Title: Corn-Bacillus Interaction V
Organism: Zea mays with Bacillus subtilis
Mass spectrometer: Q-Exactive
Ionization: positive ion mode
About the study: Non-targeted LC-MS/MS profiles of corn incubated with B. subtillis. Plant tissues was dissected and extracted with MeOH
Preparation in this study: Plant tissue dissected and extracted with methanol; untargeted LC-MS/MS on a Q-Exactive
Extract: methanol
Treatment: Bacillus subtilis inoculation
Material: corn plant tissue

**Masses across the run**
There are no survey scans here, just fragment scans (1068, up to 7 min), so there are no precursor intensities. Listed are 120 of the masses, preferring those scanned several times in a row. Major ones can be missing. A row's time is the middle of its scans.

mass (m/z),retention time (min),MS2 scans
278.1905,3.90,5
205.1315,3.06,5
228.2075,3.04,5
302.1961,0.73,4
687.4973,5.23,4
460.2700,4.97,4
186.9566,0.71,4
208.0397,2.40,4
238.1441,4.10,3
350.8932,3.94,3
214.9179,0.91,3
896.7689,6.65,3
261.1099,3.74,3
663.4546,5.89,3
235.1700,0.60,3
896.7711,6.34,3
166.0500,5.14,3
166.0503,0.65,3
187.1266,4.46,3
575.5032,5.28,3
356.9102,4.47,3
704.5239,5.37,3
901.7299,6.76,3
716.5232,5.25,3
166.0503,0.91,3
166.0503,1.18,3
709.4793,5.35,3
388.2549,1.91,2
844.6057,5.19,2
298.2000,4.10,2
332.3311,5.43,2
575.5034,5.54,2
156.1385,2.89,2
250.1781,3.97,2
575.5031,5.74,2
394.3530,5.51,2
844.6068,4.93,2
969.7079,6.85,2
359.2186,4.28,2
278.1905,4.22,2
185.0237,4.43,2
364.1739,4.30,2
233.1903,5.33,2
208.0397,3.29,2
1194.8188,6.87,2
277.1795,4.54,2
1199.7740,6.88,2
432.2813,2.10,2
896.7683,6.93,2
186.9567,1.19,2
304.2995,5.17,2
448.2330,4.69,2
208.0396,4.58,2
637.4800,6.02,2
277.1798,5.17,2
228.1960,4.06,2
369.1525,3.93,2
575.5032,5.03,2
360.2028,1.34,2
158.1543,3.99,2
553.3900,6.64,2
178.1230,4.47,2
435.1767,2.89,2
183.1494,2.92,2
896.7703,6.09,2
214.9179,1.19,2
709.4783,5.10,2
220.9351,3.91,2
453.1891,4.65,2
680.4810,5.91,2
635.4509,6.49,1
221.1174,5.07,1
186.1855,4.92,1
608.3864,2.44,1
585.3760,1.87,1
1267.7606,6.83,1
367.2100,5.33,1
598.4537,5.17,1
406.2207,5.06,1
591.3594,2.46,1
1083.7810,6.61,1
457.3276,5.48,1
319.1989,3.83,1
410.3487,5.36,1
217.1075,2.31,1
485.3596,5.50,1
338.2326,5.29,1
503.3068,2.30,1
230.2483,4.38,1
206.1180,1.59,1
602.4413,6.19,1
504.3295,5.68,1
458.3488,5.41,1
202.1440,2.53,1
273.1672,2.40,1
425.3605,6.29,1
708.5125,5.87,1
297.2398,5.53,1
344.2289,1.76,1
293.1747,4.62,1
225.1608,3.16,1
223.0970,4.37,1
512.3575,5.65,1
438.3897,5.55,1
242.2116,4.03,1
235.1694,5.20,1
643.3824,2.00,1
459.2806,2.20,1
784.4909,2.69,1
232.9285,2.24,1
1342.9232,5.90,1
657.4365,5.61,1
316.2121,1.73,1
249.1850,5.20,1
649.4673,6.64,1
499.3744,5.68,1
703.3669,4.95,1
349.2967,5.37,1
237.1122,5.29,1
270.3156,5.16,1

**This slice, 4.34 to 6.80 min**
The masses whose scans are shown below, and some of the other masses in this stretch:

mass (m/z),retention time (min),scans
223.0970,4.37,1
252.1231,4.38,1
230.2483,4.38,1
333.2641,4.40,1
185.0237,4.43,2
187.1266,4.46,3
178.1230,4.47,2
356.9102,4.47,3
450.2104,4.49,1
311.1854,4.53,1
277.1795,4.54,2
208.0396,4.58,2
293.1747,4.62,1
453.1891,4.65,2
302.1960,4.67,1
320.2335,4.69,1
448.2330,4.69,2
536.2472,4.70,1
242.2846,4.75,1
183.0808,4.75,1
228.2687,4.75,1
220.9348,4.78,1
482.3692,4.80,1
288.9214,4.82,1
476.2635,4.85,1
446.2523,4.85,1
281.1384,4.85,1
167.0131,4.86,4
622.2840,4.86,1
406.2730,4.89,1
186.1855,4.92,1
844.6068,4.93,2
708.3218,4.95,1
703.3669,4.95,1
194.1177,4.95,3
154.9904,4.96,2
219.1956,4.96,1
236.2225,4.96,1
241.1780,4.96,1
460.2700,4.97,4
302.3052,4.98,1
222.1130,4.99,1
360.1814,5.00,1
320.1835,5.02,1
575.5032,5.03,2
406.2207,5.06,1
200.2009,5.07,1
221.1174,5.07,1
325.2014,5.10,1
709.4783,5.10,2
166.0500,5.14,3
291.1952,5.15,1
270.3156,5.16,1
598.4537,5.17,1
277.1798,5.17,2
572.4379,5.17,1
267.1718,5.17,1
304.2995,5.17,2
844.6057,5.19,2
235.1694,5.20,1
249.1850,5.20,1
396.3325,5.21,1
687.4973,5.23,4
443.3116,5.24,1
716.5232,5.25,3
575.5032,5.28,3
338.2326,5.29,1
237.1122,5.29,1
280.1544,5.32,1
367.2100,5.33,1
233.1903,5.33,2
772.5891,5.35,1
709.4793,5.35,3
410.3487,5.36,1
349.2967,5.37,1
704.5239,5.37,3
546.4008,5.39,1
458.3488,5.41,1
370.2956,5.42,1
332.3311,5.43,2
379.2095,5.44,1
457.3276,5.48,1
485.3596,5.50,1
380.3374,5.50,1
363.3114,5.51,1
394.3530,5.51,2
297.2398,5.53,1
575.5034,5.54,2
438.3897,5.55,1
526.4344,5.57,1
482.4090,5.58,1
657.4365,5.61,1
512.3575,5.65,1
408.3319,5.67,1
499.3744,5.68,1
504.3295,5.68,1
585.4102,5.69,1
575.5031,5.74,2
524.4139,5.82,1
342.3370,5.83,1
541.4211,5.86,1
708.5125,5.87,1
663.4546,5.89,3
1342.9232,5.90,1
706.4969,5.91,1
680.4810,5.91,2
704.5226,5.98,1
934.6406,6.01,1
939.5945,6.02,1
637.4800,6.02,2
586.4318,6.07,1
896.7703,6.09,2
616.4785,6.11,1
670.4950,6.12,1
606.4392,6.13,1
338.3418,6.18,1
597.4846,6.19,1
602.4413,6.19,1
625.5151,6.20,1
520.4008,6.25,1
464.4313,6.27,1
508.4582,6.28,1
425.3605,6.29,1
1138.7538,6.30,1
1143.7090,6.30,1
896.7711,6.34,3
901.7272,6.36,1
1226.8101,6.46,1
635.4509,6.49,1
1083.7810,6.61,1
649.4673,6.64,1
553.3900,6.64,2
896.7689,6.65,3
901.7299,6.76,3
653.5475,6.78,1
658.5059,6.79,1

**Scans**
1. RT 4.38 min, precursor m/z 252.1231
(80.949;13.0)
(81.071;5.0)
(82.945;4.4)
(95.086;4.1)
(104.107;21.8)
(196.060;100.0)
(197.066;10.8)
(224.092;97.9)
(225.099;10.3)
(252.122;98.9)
The ion is C13H18NO4+.
Peak formulas, by exact mass:
  81.071: C6H9+
  95.086: C7H11+
  104.107: C5H14NO+
  196.060: C9H10NO4+
  224.092: C11H14NO4+
  225.099: C11H15NO4+•
  252.122: precursor

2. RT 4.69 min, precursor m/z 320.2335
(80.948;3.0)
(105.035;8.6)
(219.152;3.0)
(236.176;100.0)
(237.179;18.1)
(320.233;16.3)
Tentative formulas, best first: C18H30N3O2+ 0.13.

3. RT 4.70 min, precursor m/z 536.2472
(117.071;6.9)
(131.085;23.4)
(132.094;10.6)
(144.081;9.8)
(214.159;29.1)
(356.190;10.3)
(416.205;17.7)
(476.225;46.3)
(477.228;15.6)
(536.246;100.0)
Neutral losses: C2H4O2 to 476.225.

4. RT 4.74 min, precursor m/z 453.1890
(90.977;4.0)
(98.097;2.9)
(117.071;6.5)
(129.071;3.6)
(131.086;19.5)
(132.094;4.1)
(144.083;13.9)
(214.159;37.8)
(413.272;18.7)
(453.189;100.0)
The ion is C24H30NaO7+. Another ion of the same compound would help confirm this.

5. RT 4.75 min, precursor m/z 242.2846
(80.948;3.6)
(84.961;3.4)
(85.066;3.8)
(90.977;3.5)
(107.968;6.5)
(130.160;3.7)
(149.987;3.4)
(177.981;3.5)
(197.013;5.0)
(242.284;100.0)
Ion formula probably C16H36N+.

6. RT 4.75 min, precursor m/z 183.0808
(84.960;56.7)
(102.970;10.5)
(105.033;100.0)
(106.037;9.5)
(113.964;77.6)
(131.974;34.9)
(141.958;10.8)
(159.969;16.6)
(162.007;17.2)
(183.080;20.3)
Benzophenone, O=C(c1ccccc1)c1ccccc1; C13H10O, [M+H]+. No standard was run. Much of the strong signal is not assigned to this ion.

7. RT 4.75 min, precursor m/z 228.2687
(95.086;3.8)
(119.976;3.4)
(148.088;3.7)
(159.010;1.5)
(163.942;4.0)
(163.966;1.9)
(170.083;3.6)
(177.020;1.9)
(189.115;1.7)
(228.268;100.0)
Ion formula probably C15H34N+. This scan alone may not settle the call.

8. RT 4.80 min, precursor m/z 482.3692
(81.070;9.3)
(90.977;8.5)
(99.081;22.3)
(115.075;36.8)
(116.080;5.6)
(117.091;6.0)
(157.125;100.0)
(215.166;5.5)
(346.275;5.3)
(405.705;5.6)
The ion is C24H52NO8+. This scan alone may not settle the call. Much of the strong signal is not assigned to this ion.

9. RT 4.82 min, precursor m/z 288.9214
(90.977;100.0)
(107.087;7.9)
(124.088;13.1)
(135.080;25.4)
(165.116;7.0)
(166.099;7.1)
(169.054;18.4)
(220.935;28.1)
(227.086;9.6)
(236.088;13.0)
Reads as inorganic or metal-containing ion.

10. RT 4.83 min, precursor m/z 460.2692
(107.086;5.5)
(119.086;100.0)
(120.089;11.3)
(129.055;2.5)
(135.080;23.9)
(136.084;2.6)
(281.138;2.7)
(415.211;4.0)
Ion formula probably C26H38NO6+. This scan alone may not settle the call.
Peak formulas, by exact mass:
  107.086: C8H11+
  119.086: C9H11+
  135.080: C9H11O+
  415.211: C24H31O6+

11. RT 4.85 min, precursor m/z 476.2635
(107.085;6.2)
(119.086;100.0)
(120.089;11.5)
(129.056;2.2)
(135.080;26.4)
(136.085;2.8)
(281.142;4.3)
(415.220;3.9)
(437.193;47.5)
Unassigned.

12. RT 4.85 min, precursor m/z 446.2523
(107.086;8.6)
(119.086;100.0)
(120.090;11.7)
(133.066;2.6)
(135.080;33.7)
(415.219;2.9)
C25H36NO6+; most likely C25H32O6 as [M+NH4]+. No structure assigned.
Chance of each structure for C25H32O6 [M+NH4]+:
  Cc1ccc(C2OC(C(O)CO)C3OC(c4ccc(C)c(C)c4)OC(C)C3O2)cc1C (0.13)
  Cc1ccc(C2OC3COC(c4ccc(C(C)C)cc4)OC3C(C(O)CO)O2)cc1C (0.09)
  Cc1ccc(C2OCC3OC(c4ccc(C(C)C)cc4)OC(C(O)CO)C3O2)cc1C (0.05)
  something else (0.73)
Peak formulas, by exact mass:
  107.086: C8H11+
  119.086: C9H11+
  135.080: C9H11O+

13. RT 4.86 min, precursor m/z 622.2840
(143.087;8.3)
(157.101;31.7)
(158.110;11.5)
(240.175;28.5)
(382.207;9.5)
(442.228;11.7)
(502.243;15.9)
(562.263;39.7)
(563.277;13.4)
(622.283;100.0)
Neutral losses: C2H4O2 to 562.263.

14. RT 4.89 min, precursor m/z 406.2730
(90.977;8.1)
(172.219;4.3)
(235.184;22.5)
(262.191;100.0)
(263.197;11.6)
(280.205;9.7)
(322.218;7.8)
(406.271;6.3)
Ion formula probably C22H36N3O4+. This scan alone may not settle the call.
Peak formulas, by exact mass:
  262.191: C15H24N3O+
  280.205: C20H26N+
  406.271: precursor

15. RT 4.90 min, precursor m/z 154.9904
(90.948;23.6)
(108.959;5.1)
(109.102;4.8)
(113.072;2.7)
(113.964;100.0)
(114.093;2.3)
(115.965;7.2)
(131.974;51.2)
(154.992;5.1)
Reads as inorganic or metal-containing ion.

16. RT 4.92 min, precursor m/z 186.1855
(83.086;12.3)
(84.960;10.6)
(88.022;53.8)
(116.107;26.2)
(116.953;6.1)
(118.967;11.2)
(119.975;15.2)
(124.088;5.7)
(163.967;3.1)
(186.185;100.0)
C11H24NO+; most likely C11H23NO as [M+H]+. No structure assigned.

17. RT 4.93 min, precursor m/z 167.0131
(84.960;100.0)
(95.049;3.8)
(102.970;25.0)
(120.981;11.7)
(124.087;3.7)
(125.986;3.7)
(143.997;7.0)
Reads as inorganic or metal-containing ion.

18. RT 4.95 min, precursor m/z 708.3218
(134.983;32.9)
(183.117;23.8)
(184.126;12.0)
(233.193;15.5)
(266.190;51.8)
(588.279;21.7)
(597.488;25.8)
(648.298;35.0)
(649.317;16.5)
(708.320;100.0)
Neutral losses: C2H4O2 to 648.298.

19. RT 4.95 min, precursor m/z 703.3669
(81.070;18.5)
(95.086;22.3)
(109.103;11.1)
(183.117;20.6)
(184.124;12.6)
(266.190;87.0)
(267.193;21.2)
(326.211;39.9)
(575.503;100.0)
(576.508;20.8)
Not annotated.

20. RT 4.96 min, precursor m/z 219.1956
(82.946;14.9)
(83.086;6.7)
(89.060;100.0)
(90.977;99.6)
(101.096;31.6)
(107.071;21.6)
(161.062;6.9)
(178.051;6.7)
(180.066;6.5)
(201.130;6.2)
The ion is C12H27O3+. This scan alone may not settle the call.

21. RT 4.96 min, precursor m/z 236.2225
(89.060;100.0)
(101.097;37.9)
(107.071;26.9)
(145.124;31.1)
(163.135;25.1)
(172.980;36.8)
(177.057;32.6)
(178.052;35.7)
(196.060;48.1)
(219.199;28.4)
Tentatively 1-[2-(2-butoxyethoxy)ethoxy]butane, CCCCOCCOCCOCCCC (C12H26O3, [M+NH4]+).

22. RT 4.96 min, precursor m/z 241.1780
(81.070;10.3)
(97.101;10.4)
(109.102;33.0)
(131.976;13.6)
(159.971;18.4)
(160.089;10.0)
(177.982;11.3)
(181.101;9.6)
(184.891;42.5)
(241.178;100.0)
Comes out with scan 21, and together they fit one molecule, C12H26O3, as [M+NH4]+ there and [M+Na]+ here. The ion is then C12H26NaO3+.

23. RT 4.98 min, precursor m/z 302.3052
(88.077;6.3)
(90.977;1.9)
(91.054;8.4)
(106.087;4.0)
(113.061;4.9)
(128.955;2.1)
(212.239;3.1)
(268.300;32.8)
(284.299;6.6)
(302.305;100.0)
The ion is C18H40NO2+. This scan alone may not settle the call.

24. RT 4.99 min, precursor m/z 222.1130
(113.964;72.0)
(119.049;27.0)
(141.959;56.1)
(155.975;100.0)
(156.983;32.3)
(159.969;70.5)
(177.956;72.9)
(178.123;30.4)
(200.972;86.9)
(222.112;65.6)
Ion formula probably C12H16NO3+. The call may need more than this one scan. Much of the strong signal is not assigned to this ion.

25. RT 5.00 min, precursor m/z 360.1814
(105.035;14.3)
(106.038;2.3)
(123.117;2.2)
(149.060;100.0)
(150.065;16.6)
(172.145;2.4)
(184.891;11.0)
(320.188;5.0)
Ion formula probably C20H26NO5+.
Peak formulas, by exact mass:
  149.060: C9H9O2+

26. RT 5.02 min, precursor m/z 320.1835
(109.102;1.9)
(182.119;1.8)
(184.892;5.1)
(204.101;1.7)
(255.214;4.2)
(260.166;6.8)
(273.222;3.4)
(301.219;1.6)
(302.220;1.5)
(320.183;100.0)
Ion formula probably C16H27NNaO4+.

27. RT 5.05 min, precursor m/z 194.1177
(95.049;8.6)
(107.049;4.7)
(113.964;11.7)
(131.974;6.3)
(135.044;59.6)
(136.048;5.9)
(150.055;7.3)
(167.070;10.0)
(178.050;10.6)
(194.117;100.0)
C11H16NO2+; most likely C11H15NO2 as [M+H]+. No structure assigned.
Peak formulas, by exact mass:
  95.049: C6H7O+
  107.049: C7H7O+
  135.044: C8H7O2+
  150.055: C8H8NO2+
  194.117: precursor

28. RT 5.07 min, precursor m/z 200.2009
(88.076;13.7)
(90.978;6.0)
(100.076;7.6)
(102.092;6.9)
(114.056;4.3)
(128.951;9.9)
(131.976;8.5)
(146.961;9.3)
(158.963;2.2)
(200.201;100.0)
C12H26NO+; most likely C12H25NO as [M+H]+. No structure assigned.

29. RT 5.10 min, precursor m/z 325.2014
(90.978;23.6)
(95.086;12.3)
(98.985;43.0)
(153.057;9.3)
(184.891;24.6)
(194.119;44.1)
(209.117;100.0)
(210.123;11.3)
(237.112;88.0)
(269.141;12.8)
C18H29O5+; most likely C18H28O5 as [M+H]+. No structure assigned. This scan alone may not settle the call.
Peak formulas, by exact mass:
  95.086: C7H11+
  209.117: C12H17O3+
  237.112: C13H17O4+

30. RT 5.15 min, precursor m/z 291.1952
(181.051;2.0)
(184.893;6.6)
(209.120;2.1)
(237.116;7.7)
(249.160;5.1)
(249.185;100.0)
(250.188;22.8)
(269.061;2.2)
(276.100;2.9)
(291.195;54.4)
The ion is C18H27O3+. This scan alone may not settle the call.
Peak formulas, by exact mass:
  249.185: C16H25O2+
  291.195: precursor

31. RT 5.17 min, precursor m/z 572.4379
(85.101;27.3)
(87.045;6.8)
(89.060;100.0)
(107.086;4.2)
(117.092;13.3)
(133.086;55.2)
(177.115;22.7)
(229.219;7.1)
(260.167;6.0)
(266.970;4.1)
The ion is C28H62NO10+.
Peak formulas, by exact mass:
  85.101: C6H13+
  87.045: C4H7O2+
  89.060: C4H9O2+
  107.086: C8H11+
  117.092: C6H13O2+
  133.086: C6H13O3+
  177.115: C11H15NO+•

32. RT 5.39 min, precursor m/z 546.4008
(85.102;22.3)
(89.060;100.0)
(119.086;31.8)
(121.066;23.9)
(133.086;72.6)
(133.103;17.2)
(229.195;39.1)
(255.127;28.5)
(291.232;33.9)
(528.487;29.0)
The ion is C29H56NO8+. Class: Phenol ethers.
Peak formulas, by exact mass:
  85.102: C6H13+
  119.086: C9H11+
  229.195: C17H25+
  255.127: C16H17NO2+•
  291.232: C19H31O2+

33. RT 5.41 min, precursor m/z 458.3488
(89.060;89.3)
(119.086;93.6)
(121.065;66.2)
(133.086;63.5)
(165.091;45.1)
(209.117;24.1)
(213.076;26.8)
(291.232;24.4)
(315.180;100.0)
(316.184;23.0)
Ion formula probably C25H48NO6+.
Peak formulas, by exact mass:
  119.086: C9H11+
  121.065: C8H9O+
  165.091: C10H13O2+
  209.117: C12H17O3+
  213.076: C10H13O5+
  315.180: C16H27O6+

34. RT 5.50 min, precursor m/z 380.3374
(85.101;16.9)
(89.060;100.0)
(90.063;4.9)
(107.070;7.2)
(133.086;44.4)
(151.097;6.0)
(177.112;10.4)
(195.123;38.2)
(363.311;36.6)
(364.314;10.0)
Likely 3,6,9,12-Tetraoxatetracosan-1-ol, CCCCCCCCCCCCOCCOCCOCCOCCO or a close isomer (C20H42O5, [M+NH4]+).
Peak formulas, by exact mass:
  85.101: C6H13+
  107.070: C4H11O3+
  151.097: C6H15O4+
  195.123: C8H19O5+
  363.311: C20H43O5+

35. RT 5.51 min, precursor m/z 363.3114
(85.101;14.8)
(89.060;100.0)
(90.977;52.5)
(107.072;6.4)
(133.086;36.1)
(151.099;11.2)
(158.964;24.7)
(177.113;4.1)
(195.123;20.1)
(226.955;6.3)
Comes out with scan 34, and together they fit one molecule, C20H42O5, as [M+NH4]+ there and [M+H]+ here. That would make the ion C20H43O5+.
Peak formulas, by exact mass:
  85.101: C6H13+
  195.123: C8H19O5+

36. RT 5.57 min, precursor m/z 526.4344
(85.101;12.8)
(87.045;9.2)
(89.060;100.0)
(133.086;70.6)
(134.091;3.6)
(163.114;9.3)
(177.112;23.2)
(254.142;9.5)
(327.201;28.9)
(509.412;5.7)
C27H60NO8+; most likely C27H56O8 as [M+NH4]+. No structure assigned.
Chance of each structure for C27H56O8 [M+NH4]+:
  CCCCCCCCCCCCCOCCOCCOCCOCCOCCOCCOCCO (0.19)
  CCCCCCCCCCCC(C)OCCOCCOCCOCCOCCOCCOCCO (in silico) (0.10)
  something else (0.71)
Peak formulas, by exact mass:
  85.101: C6H13+
  87.045: C4H7O2+
  327.201: C14H31O8+

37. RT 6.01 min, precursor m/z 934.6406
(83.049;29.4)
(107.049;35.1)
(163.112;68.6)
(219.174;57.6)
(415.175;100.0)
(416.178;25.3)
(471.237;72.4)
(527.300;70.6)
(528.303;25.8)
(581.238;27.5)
[M+NH4]+ of C56H84O10, probably CC(C)(C)c1cc(CCC(=O)OCC(CO)(COC(=O)CCc2cc(C(C)(C)C)c(O)c(C(C)(C)C)c2)COC(=O)CCc2cc(C(C)(C)C)c(O)c(C(C)(C)C)c2)cc(C(C)(C)C)c1O.
Chance of each structure for C56H84O10 [M+NH4]+:
  CC(C)(C)c1cc(CCC(=O)OCC(CO)(COC(=O)CCc2cc(C(C)(C)C)c(O)c(C(C)(C)C)c2)COC(=O)CCc2cc(C(C)(C)C)c(O)c(C(C)(C)C)c2)cc(C(C)(C)C)c1O (0.75)
  something else (0.25)
Peak formulas, by exact mass:
  83.049: C5H7O+
  107.049: C7H7O+ hydroxybenzyl
  163.112: C11H15O+
  219.174: C15H23O+ (*Cc1cc(C(C)(C)C)c(O)c(C(C)(C)C)c1)
  415.175: C23H27O7+
  471.237: C27H35O7+
  527.300: C31H43O7+
  581.238: C32H37O10+

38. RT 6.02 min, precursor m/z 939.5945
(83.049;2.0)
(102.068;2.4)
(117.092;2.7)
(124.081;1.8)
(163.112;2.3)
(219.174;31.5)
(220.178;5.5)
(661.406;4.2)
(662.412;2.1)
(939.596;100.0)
Comes out with scan 37, and the two masses fit one molecule, C56H84O10, as [M+NH4]+ there and [M+Na]+ here. So this ion is probably C56H84NaO10+.
Chance of each structure for C56H84O10 [M+Na]+:
  CC(C)(C)c1cc(CCC(=O)OCC(CO)(COC(=O)CCc2cc(C(C)(C)C)c(O)c(C(C)(C)C)c2)COC(=O)CCc2cc(C(C)(C)C)c(O)c(C(C)(C)C)c2)cc(C(C)(C)C)c1O (0.50)
  something else (0.50)
Peak formulas, by exact mass:
  83.049: C5H7O+
  163.112: C11H15O+
  219.174: C15H23O+
  661.406: C39H58NaO7+
  939.596: precursor

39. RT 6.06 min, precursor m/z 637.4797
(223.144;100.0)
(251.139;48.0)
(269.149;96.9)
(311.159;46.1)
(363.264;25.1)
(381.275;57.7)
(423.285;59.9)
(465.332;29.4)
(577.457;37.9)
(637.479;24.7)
Neutral losses: C2H4O2 to 577.457. Tentative formulas, best first: C36H65N2O7+ 0.48.

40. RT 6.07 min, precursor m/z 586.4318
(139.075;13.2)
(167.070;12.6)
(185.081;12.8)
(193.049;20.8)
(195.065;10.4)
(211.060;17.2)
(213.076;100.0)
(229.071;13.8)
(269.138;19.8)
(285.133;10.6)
Ion formula probably C32H60NO8+.
Peak formulas, by exact mass:
  139.075: C8H11O2+
  167.070: C9H11O3+
  185.081: C9H13O4+
  193.049: C10H9O4+
  195.065: C10H11O4+
  211.060: C10H11O5+
  213.076: C10H13O5+
  229.071: C10H13O6+
  269.138: C14H21O5+
  285.133: C14H21O6+

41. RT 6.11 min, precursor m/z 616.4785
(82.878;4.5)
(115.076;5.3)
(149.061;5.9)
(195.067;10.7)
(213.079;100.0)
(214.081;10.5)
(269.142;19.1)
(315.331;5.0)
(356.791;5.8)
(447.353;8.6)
Ion formula probably C34H66NO8+.
Peak formulas, by exact mass:
  115.076: C6H11O2+
  195.067: C13H9NO+•
  213.079: C13H11NO2+•
  269.142: C17H19NO2+•

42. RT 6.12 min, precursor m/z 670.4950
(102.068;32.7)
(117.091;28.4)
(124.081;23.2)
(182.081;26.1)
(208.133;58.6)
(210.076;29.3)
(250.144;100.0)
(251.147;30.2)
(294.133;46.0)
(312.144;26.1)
Unknown.

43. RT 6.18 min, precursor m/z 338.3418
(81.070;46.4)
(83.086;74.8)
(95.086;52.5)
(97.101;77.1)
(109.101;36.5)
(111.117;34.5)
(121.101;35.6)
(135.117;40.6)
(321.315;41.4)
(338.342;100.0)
C22H44NO+; most likely C22H43NO as [M+H]+. No structure assigned.
Peak formulas, by exact mass:
  81.070: C6H9+
  83.086: C6H11+
  95.086: C7H11+
  97.101: C7H13+
  109.101: C8H13+
  111.117: C8H15+
  121.101: C9H13+
  135.117: C10H15+
  321.315: C22H41O+
  338.342: precursor

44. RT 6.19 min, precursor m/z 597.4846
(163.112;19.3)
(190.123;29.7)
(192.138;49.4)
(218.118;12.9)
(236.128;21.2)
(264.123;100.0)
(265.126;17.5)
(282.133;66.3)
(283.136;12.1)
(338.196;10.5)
Ion formula probably C39H65O4+. This scan alone may not settle the call. Much of the strong signal is not assigned to this ion.

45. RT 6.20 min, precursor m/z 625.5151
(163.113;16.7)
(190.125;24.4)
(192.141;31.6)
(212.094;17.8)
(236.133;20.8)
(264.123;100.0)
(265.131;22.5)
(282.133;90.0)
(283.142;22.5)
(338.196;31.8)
No annotation.

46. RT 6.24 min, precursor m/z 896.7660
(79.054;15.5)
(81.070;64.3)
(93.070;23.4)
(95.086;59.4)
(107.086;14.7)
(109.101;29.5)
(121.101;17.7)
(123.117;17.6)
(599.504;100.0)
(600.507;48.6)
C57H102NO6+; most likely C57H98O6 as [M+NH4]+. No structure assigned.
Peak formulas, by exact mass:
  79.054: C6H7+
  81.070: C6H9+
  93.070: C7H9+
  95.086: C7H11+
  107.086: C8H11+
  109.101: C8H13+
  121.101: C9H13+
  123.117: C9H15+
  599.504: C39H67O4+

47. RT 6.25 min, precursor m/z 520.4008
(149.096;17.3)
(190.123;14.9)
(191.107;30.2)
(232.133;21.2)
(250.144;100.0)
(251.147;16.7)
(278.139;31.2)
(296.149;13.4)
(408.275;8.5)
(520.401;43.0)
Tentative formulas, best first: C31H54NO5+ 0.73. Under C31H54NO5+: fragments: 408.275 C23H38NO5+, 296.149 C15H22NO5+, 278.139 C15H20NO4+, 250.144 C14H20NO3+, 232.133 C14H18NO2+, 191.107 C12H15O2+, 190.123 C12H16NO+, 149.096 C10H13O+.

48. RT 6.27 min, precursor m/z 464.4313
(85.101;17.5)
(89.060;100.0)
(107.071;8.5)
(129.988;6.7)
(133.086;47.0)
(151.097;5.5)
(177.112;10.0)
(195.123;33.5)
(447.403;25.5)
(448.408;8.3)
[M+NH4]+ of C26H54O5; a weak lead is 2-[2-[2-(2-octadecoxyethoxy)ethoxy]ethoxy]ethanol, CCCCCCCCCCCCCCCCCCOCCOCCOCCOCCO or something close to it. Class: Organooxygen compounds.
Peak formulas, by exact mass:
  85.101: C6H13+
  107.071: C4H11O3+
  151.097: C6H15O4+
  195.123: C8H19O5+
  447.403: C26H55O5+

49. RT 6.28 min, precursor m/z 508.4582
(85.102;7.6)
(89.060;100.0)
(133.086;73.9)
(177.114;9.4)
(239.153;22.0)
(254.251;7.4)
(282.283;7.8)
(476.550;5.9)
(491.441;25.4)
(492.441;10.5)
No confident match or formula.

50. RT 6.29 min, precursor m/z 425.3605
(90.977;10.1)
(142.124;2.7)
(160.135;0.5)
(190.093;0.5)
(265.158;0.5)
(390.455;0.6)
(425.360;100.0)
The ion is C24H50NaO4+. Another ion of the same compound would help confirm this.

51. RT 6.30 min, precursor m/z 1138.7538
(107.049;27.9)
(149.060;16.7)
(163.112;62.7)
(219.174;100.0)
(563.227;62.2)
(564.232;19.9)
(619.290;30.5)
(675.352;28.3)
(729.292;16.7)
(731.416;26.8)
Ion formula probably C69H104NO12+.
Chance of each structure for C69H100O12 [M+NH4]+:
  CC(C)(C)c1cc(CCC(=O)OC(OC(=O)CCc2cc(C(C)(C)C)c(O)c(C(C)(C)C)c2)(OC(=O)CCc2cc(C(C)(C)C)c(O)c(C(C)(C)C)c2)OC(=O)CCc2cc(C(C)(C)C)c(O)c(C(C)(C)C)c2)cc(C(C)(C)C)c1O (0.11)
  CC(C)(C)c1cc(CCC(=O)OCC(COC(=O)CCc2cc(C(C)(C)C)c(O)c(C(C)(C)C)c2)(COC(=O)CCc2cc(C(C)(C)C)c(O)c(C(C)(C)C)c2)COC(=O)CCc2cc(C(C)(C)C)c(O)c(C(C)(C)C)c2)ccc1O (0.09)
  something else (0.80)
Peak formulas, by exact mass:
  107.049: C7H7O+
  149.060: C9H9O2+
  163.112: C11H15O+
  219.174: C15H23O+
  675.352: C40H51O9+
  729.292: C41H45O12+
  731.416: C44H59O9+

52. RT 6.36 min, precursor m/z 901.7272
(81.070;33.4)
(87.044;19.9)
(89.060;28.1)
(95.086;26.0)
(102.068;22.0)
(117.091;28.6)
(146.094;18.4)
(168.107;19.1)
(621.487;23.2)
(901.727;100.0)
Appears at about the same time as scan 46, and together they fit one molecule, C57H98O6, as [M+NH4]+ there and [M+Na]+ here. So this ion is probably C57H98NaO6+.
Peak formulas, by exact mass:
  81.070: C6H9+
  87.044: C4H7O2+
  95.086: C7H11+
  117.091: C6H13O2+
  901.727: precursor

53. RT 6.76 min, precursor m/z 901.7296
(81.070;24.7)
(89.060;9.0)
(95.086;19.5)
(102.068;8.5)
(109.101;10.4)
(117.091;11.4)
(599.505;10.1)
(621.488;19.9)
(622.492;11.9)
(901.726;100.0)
Ion formula probably C57H98NaO6+.
Peak formulas, by exact mass:
  81.070: C6H9+
  95.086: C7H11+
  109.101: C8H13+
  117.091: C6H13O2+
  622.492: C39H67NaO4+•
  901.726: precursor

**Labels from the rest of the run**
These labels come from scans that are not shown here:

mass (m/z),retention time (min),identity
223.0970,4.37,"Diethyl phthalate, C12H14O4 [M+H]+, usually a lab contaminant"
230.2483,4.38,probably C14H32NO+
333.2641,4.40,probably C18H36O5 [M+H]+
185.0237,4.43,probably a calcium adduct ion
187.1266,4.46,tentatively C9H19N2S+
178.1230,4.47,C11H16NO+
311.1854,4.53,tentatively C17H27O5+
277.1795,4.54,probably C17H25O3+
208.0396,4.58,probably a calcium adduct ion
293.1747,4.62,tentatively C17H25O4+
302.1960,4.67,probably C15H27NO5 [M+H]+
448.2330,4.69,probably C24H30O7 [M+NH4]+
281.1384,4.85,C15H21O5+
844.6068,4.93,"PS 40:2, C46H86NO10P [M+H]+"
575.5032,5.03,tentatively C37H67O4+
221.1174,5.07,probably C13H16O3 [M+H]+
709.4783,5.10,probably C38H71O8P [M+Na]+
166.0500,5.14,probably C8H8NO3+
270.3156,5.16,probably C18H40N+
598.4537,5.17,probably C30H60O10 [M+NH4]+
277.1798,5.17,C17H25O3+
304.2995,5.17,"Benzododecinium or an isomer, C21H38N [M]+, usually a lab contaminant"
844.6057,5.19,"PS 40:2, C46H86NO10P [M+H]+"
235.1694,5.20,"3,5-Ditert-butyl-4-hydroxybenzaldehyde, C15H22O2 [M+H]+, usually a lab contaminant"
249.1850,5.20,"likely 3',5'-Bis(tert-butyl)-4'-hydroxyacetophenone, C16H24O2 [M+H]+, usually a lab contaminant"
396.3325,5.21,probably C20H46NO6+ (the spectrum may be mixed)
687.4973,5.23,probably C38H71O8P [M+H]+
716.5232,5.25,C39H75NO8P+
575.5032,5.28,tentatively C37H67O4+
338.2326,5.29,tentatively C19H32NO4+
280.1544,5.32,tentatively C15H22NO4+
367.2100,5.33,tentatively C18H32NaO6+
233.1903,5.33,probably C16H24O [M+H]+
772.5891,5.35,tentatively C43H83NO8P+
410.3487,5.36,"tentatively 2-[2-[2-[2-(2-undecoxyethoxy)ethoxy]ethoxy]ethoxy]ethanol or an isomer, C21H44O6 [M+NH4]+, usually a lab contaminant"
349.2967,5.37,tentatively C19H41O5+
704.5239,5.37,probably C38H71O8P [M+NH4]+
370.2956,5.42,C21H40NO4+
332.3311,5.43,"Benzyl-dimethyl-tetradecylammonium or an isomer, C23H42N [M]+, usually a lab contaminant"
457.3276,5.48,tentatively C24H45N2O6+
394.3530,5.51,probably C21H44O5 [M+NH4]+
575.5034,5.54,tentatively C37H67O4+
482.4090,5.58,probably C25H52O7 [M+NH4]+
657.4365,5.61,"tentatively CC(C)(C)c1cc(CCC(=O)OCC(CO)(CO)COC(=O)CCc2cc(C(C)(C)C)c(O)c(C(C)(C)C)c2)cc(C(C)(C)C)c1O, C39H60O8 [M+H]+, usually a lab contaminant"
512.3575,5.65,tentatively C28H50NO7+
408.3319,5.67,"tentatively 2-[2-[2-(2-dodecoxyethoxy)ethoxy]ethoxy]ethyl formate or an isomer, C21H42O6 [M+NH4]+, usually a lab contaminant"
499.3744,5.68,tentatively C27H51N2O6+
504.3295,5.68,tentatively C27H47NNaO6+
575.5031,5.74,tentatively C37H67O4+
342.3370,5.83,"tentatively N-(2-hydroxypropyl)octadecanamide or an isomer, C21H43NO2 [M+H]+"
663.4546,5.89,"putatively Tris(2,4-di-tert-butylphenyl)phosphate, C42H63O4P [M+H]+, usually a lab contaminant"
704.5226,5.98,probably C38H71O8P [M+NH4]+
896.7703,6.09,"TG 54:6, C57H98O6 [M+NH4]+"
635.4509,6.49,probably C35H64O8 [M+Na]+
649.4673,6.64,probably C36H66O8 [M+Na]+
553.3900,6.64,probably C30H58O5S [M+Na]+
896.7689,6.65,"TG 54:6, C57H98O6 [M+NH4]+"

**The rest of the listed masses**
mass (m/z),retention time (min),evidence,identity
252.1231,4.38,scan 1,C13H18NO4+
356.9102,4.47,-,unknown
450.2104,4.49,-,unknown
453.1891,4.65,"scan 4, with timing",probably [M+Na]+ of the molecule that gives 448.2330 (C24H30O7)
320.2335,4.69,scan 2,unknown
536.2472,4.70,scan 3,unknown
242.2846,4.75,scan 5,tentatively C16H36N+
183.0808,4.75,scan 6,"likely Benzophenone, C13H10O [M+H]+ (the spectrum may be mixed), usually a lab contaminant"
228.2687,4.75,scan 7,tentatively C15H34N+
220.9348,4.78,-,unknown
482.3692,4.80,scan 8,probably C24H52NO8+ (the spectrum may be mixed)
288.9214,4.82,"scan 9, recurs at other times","probably an inorganic or metal-containing ion (perhaps background, or a peak's tail)"
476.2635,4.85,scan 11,unknown
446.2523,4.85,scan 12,probably C25H32O6 [M+NH4]+
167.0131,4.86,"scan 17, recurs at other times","probably an inorganic or metal-containing ion (perhaps background, or a peak's tail)"
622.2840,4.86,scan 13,unknown
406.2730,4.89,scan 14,tentatively C22H36N3O4+
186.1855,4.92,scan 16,probably C11H23NO [M+H]+
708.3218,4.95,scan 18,unknown
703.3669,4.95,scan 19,unknown
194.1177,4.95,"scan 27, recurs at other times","probably C11H15NO2 [M+H]+ (perhaps background, or a peak's tail)"
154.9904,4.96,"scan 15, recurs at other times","probably an inorganic or metal-containing ion (perhaps background, or a peak's tail)"
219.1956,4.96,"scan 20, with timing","probably [M+H]+ of the molecule that gives 236.2225 (tentatively 1-[2-(2-butoxyethoxy)ethoxy]butane), usually a lab contaminant"
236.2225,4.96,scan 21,"tentatively 1-[2-(2-butoxyethoxy)ethoxy]butane, C12H26O3 [M+NH4]+, usually a lab contaminant"
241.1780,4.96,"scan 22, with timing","probably [M+Na]+ of the molecule that gives 236.2225 (tentatively 1-[2-(2-butoxyethoxy)ethoxy]butane), usually a lab contaminant"
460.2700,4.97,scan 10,tentatively C26H38NO6+
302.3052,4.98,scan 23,probably C18H40NO2+
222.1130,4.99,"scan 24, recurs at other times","tentatively C12H16NO3+ (the spectrum may be mixed) (perhaps background, or a peak's tail)"
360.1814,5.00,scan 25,tentatively C20H26NO5+
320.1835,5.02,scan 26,tentatively C16H27NNaO4+
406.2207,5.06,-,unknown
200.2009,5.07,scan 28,probably C12H25NO [M+H]+
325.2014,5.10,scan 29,probably C18H28O5 [M+H]+
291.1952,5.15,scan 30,probably C18H27O3+
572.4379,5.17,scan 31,C28H62NO10+
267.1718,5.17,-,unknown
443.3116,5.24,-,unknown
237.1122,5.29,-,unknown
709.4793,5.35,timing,probably [M+Na]+ of the molecule that gives 704.5239 (C38H71O8P)
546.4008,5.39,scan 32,C29H56NO8+
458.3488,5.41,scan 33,tentatively C25H48NO6+
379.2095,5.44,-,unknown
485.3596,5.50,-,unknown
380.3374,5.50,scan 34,"likely 3,6,9,12-Tetraoxatetracosan-1-ol or an isomer, C20H42O5 [M+NH4]+, usually a lab contaminant"
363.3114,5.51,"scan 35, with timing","probably [M+H]+ of the molecule that gives 380.3374 (likely 3,6,9,12-Tetraoxatetracosan-1-ol or an isomer), usually a lab contaminant"
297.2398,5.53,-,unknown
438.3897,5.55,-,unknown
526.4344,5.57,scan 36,probably C27H56O8 [M+NH4]+
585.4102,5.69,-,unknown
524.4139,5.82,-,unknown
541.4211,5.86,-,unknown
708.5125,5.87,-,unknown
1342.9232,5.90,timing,"probably [2M+NH4]+ of the molecule that gives 663.4546 (putatively Tris(2,4-di-tert-butylphenyl)phosphate), usually a lab contaminant"
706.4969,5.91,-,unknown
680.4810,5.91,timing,"probably [M+NH4]+ of the molecule that gives 663.4546 (putatively Tris(2,4-di-tert-butylphenyl)phosphate), usually a lab contaminant"
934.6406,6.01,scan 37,"likely CC(C)(C)c1cc(CCC(=O)OCC(CO)(COC(=O)CCc2cc(C(C)(C)C)c(O)c(C(C)(C)C)c2)COC(=O)CCc2cc(C(C)(C)C)c(O)c(C(C)(C)C)c2)cc(C(C)(C)C)c1O, C56H84O10 [M+NH4]+, usually a lab contaminant"
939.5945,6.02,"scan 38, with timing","probably [M+Na]+ of the molecule that gives 934.6406 (C56H84O10), usually a lab contaminant"
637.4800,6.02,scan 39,unknown
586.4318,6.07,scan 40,tentatively C32H60NO8+
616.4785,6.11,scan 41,tentatively C34H66NO8+
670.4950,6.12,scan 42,unknown
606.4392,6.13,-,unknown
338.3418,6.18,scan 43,probably C22H43NO [M+H]+
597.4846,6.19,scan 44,tentatively C39H65O4+ (the spectrum may be mixed)
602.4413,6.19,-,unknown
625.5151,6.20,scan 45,unknown
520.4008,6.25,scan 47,unknown
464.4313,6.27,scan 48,"tentatively 2-[2-[2-(2-octadecoxyethoxy)ethoxy]ethoxy]ethanol or an isomer, C26H54O5 [M+NH4]+, usually a lab contaminant"
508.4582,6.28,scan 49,unknown
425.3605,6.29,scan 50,probably C24H50NaO4+
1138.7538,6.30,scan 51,tentatively C69H104NO12+
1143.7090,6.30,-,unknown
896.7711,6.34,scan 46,probably C57H98O6 [M+NH4]+
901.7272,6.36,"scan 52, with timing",probably [M+Na]+ of the molecule that gives 896.7711 (C57H98O6)
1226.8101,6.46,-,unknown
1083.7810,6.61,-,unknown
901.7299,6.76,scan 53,tentatively C57H98NaO6+
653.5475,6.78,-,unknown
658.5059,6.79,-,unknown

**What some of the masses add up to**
- At 4.69 min, 2 masses probably come from one molecule, C24H30O7: 448.2330 [M+NH4]+ and 453.1891 [M+Na]+.
- At 4.96 min, 3 masses probably come from one molecule, tentatively 1-[2-(2-butoxyethoxy)ethoxy]butane (C12H26O3), usually a lab contaminant: 236.2225 [M+NH4]+, 219.1956 [M+H]+ and 241.1780 [M+Na]+.
- At 5.37 min, 2 masses probably come from one molecule, C38H71O8P: 704.5239 [M+NH4]+ and 709.4793 [M+Na]+.
- At 5.50 min, 2 masses probably come from one molecule, likely 3,6,9,12-Tetraoxatetracosan-1-ol or an isomer (C20H42O5), usually a lab contaminant: 380.3374 [M+NH4]+ and 363.3114 [M+H]+.
- At 5.89 min, 3 masses probably come from one molecule, putatively Tris(2,4-di-tert-butylphenyl)phosphate (C42H63O4P), usually a lab contaminant: 663.4546 [M+H]+, 680.4810 [M+NH4]+ and 1342.9232 [2M+NH4]+.
- At 6.01 min, 2 masses probably come from one molecule, likely CC(C)(C)c1cc(CCC(=O)OCC(CO)(COC(=O)CCc2cc(C(C)(C)C)c(O)c(C(C)(C)C)c2)COC(=O)CCc2cc(C(C)(C)C)c(O)c(C(C)(C)C)c2)cc(C(C)(C)C)c1O (C56H84O10), usually a lab contaminant: 934.6406 [M+NH4]+ and 939.5945 [M+Na]+.
- At 6.34 min, 2 masses probably come from one molecule, C57H98O6: 896.7711 [M+NH4]+ and 901.7272 [M+Na]+.